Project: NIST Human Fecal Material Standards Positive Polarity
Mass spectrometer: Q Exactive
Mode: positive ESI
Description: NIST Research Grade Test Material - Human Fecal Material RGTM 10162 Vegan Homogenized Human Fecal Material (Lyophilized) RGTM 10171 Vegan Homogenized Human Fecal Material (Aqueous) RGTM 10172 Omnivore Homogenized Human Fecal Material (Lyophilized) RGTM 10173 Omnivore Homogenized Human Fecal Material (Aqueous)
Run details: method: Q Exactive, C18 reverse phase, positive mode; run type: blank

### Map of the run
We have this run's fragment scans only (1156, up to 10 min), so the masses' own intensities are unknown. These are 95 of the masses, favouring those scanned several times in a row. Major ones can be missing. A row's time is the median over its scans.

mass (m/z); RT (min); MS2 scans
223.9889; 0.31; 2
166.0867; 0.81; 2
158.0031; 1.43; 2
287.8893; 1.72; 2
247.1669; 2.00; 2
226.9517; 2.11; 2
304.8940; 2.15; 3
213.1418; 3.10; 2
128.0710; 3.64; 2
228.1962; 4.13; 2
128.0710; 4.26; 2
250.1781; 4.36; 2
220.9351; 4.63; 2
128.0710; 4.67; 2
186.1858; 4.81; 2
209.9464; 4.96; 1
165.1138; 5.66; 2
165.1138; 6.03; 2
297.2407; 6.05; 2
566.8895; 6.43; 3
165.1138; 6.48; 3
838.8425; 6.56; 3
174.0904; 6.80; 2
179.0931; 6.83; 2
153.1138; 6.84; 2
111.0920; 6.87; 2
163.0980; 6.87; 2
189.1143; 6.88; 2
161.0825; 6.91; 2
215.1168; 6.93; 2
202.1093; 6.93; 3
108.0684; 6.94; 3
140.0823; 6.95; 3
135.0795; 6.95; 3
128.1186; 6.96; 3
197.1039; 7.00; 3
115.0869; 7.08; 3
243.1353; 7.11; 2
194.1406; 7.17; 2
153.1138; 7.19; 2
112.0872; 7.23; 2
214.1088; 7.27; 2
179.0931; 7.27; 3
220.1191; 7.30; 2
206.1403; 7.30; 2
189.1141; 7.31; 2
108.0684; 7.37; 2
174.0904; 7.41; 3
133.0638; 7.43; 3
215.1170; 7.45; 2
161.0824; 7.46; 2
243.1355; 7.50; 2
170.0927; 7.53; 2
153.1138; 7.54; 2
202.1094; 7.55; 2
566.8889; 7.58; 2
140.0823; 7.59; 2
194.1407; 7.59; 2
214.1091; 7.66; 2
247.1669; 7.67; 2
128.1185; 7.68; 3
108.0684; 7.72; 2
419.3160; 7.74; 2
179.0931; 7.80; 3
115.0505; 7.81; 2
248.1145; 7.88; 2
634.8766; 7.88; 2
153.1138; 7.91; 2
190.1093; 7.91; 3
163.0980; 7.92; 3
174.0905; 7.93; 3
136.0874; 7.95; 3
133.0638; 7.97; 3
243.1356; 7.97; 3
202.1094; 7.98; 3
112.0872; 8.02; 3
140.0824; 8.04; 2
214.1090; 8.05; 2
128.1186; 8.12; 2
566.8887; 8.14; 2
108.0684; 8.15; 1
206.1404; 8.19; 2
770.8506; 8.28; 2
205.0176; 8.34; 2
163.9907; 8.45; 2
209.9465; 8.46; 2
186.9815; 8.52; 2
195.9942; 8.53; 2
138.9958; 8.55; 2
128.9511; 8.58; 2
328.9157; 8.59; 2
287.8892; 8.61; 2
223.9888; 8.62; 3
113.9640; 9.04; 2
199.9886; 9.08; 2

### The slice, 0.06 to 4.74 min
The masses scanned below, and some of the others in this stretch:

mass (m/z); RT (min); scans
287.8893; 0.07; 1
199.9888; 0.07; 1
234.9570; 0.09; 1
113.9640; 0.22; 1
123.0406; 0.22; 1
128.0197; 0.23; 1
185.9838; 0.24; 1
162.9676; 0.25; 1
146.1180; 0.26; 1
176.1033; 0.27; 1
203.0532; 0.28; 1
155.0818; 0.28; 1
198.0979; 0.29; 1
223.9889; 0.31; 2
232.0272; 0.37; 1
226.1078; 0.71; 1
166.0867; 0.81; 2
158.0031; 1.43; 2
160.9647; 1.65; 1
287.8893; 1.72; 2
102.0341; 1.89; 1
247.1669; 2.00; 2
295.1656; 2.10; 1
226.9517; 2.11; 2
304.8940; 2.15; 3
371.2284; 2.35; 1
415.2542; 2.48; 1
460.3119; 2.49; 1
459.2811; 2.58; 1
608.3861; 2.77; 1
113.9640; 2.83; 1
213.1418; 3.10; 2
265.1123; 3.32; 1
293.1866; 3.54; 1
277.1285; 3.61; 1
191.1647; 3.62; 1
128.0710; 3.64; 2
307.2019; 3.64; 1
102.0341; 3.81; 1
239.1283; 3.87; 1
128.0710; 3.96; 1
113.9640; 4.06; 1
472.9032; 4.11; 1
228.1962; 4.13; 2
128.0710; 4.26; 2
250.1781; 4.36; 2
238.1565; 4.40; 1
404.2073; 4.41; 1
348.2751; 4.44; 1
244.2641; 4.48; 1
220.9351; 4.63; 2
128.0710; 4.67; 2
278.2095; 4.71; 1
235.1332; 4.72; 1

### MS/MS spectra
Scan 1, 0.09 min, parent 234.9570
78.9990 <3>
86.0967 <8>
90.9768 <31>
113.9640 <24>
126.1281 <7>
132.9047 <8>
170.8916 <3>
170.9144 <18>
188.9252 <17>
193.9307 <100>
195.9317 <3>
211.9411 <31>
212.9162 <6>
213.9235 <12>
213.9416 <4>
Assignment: Reads as inorganic or metal-containing ion.

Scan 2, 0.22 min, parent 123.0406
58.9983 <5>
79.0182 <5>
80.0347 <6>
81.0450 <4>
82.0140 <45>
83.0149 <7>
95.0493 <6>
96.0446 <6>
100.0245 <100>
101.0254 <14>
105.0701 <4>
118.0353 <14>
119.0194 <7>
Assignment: Probably not a sample metabolite as such: magnesium adduct ion, MgC4H7N2O+.

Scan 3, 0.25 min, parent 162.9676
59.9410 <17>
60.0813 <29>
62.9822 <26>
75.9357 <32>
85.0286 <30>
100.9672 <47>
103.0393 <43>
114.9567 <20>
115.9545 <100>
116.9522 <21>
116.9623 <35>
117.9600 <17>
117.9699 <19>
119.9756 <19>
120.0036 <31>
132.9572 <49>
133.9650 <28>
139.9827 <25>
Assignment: Reads as inorganic or metal-containing ion.

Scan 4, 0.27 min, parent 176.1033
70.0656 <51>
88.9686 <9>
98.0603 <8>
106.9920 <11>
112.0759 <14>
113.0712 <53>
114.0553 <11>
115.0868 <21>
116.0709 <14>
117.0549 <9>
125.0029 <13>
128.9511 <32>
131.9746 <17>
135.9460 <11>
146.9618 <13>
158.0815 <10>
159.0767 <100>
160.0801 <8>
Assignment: Likely Citrulline, NC(=O)NCCCC(N)C(=O)O (C6H13N3O3, [M+H]+). Likely class: Carboxylic acids and derivatives.
Annotated peaks:
159.0767 C6H11N2O3+ (NH3 lost)
117.0549 C5H9O3+ (CH5N3 lost)
116.0709 C5H10NO2+ (piece *CCCC(N)C(=O)O)
115.0868 C5H11N2O+ (CH3NO2 lost)
114.0553 C5H8NO2+ (CH6N2O lost)
113.0712 C5H9N2O+ (CH5NO2 lost)
98.0603 C5H8NO+ (CH6N2O2 lost)
70.0656 C4H8N+
Structure candidates for C6H13N3O3 [M+H]+, most likely first:
0.81 Citrulline, NC(=O)NCCCC(N)C(=O)O
0.19 something else

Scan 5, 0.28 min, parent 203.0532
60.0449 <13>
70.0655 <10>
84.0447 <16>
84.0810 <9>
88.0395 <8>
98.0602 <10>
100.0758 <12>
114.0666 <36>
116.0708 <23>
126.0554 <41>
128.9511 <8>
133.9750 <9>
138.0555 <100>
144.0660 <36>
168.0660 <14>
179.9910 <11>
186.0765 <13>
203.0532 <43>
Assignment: Fragments with one fitting formula: 138.0555 C7H8NO2+, 126.0554 C6H8NO2+, 98.0602 C5H8NO+, 84.0447 C4H6NO+, 60.0449 C2H6NO+.

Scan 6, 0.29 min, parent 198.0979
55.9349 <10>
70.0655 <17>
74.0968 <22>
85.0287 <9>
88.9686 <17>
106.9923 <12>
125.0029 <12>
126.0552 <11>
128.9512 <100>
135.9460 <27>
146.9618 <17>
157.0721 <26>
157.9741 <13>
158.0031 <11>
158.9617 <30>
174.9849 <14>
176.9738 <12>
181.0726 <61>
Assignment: Tentative composition C6H16NO6+. Another ion of the same compound would help confirm this. Much of the strong signal is not assigned to this ion.

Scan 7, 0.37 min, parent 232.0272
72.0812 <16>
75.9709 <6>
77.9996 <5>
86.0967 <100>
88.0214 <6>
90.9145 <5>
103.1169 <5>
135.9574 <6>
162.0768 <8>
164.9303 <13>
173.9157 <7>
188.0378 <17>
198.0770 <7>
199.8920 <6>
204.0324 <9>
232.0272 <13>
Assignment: Neutral losses: CO2 to 188.0378.

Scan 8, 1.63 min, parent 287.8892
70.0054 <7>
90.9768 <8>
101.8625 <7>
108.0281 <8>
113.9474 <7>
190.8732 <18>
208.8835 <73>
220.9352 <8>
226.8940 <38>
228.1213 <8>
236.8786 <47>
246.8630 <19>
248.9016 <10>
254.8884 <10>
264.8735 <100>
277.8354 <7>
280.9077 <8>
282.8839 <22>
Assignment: Reads as inorganic or metal-containing ion.

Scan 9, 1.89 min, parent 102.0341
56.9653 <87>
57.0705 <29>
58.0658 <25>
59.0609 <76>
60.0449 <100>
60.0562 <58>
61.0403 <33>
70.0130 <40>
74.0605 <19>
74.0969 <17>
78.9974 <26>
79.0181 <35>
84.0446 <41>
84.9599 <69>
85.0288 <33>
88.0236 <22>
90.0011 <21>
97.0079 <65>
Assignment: No annotation.

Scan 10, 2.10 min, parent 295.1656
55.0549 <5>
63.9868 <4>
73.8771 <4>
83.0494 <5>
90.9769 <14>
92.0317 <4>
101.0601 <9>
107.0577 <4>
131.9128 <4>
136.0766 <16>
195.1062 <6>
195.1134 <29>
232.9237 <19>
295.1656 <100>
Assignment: Tentative composition C15H23N2O4+.
Annotated peaks:
295.1656 C15H23N2O4+ (precursor)
195.1134 C10H15N2O2+
136.0766 C8H10NO+
101.0601 C5H9O2+
83.0494 C5H7O+
55.0549 C4H7+

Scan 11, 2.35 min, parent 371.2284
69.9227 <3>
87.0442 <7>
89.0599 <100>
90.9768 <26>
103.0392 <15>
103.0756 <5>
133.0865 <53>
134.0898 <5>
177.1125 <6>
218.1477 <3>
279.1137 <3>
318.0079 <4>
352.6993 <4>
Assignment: Likely Octaethylene glycol, OCCOCCOCCOCCOCCOCCOCCOCCO (C16H34O9, [M+H]+). Likely class: Organooxygen compounds.
Annotated peaks:
177.1125 C8H17O4+ (piece *CCOCCOCCOCCO)
133.0865 C6H13O3+ (piece *CCOCCOCCO)
103.0756 C5H11O2+
103.0392 C4H7O3+
89.0599 C4H9O2+ (piece *CCOCCO)
87.0442 C4H7O2+
Structure candidates for C16H34O9 [M+H]+, most likely first:
0.88 Octaethylene glycol, OCCOCCOCCOCCOCCOCCOCCOCCO
0.12 something else

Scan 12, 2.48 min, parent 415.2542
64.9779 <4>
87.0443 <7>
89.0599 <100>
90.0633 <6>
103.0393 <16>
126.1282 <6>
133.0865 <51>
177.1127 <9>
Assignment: Likely Nonaethylene glycol, OCCOCCOCCOCCOCCOCCOCCOCCOCCO (C18H38O10, [M+H]+). Likely class: Organooxygen compounds.
Annotated peaks:
177.1127 C8H17O4+ (piece *CCOCCOCCOCCO)
133.0865 C6H13O3+ (piece *CCOCCOCCO)
103.0393 C4H7O3+
89.0599 C4H9O2+ (piece *CCOCCO)
87.0443 C4H7O2+
Structure candidates for C18H38O10 [M+H]+, most likely first:
0.80 Nonaethylene glycol, OCCOCCOCCOCCOCCOCCOCCOCCOCCO
0.20 something else

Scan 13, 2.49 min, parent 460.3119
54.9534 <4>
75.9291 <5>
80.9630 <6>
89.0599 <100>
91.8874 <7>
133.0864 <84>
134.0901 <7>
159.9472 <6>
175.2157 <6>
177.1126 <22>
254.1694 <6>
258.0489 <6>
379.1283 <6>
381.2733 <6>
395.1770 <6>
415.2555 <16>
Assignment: [M+NH4]+ of C20H42O10; best candidate, uncertain: PEG-10EO, CCOCCOCCOCCOCCOCCOCCOCCOCCOCCO. Likely class: Organooxygen compounds.
Annotated peaks:
415.2555 C18H39O10+ (C2H7N lost)
177.1126 C8H17O4+
133.0864 C6H13O3+
89.0599 C4H9O2+
Structure candidates for C20H42O10 [M+NH4]+, most likely first:
0.52 PEG-10EO, CCOCCOCCOCCOCCOCCOCCOCCOCCOCCO
0.48 something else

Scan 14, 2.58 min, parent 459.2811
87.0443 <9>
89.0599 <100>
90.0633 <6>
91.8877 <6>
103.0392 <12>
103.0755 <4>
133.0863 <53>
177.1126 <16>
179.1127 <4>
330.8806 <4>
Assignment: Likely decaethylene glycol, OCCOCCOCCOCCOCCOCCOCCOCCOCCOCCO (C20H42O11, [M+H]+). Likely class: Organooxygen compounds.
Annotated peaks:
177.1126 C8H17O4+ (piece *CCOCCOCCOCCO)
133.0863 C6H13O3+ (piece *CCOCCOCCO)
103.0392 C4H7O3+
89.0599 C4H9O2+ (piece *CCOCCO)
87.0443 C4H7O2+
Structure candidates for C20H42O11 [M+H]+, most likely first:
0.89 decaethylene glycol, OCCOCCOCCOCCOCCOCCOCCOCCOCCOCCO
0.11 something else

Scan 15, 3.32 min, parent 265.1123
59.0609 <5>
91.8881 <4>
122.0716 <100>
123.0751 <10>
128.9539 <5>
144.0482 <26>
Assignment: Tentative formulas, best first: C12H17N4OS+ 0.48. Fragments with one fitting formula: 122.0716 C6H8N3+, 59.0609 C2H7N2+.

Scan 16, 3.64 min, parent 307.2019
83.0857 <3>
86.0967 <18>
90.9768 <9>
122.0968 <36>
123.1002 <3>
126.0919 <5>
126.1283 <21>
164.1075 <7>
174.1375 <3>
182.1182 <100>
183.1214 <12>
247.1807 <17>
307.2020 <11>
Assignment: Tentative composition C17H27N2O3+.
Annotated peaks:
307.2020 C17H27N2O3+ (precursor)
247.1807 C15H23N2O+ (C2H4O2 lost)
182.1182 C10H16NO2+
164.1075 C10H14NO+
126.1283 C8H16N+
126.0919 C7H12NO+
122.0968 C8H12N+
86.0967 C5H12N+

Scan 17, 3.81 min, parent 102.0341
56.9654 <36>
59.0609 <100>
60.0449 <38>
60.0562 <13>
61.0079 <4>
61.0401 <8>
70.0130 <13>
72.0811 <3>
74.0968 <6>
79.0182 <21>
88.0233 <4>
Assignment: Not annotated.

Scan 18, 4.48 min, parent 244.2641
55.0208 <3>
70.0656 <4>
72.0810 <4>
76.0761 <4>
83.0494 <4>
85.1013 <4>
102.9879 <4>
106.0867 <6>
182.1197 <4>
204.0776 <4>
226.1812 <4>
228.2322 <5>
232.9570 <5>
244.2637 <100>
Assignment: Likely formula C15H33NO ([M+H]+, ion C15H34NO+).

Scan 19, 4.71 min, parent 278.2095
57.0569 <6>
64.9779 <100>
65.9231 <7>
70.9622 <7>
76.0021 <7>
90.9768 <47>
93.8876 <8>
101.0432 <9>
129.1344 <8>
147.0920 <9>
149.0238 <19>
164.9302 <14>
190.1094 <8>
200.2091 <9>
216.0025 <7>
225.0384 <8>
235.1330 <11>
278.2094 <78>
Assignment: Composition C15H29NNaO2+; not identified further. Another ion of the same compound would help confirm this. Much of the strong signal is not assigned to this ion.

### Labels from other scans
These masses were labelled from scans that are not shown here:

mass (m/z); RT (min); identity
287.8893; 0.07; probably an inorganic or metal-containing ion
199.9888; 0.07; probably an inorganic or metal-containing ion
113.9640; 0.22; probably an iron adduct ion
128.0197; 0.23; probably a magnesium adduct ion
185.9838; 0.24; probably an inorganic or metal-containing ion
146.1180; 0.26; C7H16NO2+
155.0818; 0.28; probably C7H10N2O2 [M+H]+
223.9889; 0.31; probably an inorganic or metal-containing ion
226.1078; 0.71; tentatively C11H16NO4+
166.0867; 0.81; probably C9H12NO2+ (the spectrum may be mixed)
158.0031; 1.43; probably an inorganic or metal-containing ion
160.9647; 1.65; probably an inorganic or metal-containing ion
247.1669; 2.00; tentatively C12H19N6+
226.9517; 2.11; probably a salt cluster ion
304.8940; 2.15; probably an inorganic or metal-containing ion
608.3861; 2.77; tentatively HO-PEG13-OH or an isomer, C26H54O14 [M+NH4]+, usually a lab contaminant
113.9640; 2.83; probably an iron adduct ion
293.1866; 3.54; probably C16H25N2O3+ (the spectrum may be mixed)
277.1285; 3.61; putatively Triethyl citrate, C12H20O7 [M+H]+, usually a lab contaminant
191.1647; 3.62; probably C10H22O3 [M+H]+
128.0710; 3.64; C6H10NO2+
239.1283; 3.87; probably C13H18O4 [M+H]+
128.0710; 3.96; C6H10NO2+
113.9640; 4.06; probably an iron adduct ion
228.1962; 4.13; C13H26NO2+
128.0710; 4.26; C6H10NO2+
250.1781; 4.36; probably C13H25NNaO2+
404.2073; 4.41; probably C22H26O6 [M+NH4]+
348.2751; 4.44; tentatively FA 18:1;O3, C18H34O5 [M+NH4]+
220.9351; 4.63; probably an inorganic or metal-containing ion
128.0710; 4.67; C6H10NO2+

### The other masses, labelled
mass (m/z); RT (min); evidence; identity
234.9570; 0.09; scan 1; probably an inorganic or metal-containing ion
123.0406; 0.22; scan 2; probably a magnesium adduct ion
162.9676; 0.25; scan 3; probably an inorganic or metal-containing ion
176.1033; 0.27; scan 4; likely Citrulline, C6H13N3O3 [M+H]+
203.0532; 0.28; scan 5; unknown
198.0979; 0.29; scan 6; tentatively C6H16NO6+ (the spectrum may be mixed)
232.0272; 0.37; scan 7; unknown
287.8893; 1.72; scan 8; probably an inorganic or metal-containing ion
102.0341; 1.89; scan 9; unknown
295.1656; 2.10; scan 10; tentatively C15H23N2O4+
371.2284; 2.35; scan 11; likely Octaethylene glycol, C16H34O9 [M+H]+, usually a lab contaminant
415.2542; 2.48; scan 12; likely Nonaethylene glycol, C18H38O10 [M+H]+, usually a lab contaminant
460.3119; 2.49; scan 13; tentatively PEG-10EO, C20H42O10 [M+NH4]+, usually a lab contaminant
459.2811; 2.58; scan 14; likely decaethylene glycol, C20H42O11 [M+H]+, usually a lab contaminant
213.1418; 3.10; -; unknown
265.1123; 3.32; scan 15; unknown
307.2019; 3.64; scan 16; tentatively C17H27N2O3+
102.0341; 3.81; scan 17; unknown
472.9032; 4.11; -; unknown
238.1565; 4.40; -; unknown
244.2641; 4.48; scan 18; probably C15H33NO [M+H]+
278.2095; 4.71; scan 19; probably C15H29NNaO2+ (the spectrum may be mixed)
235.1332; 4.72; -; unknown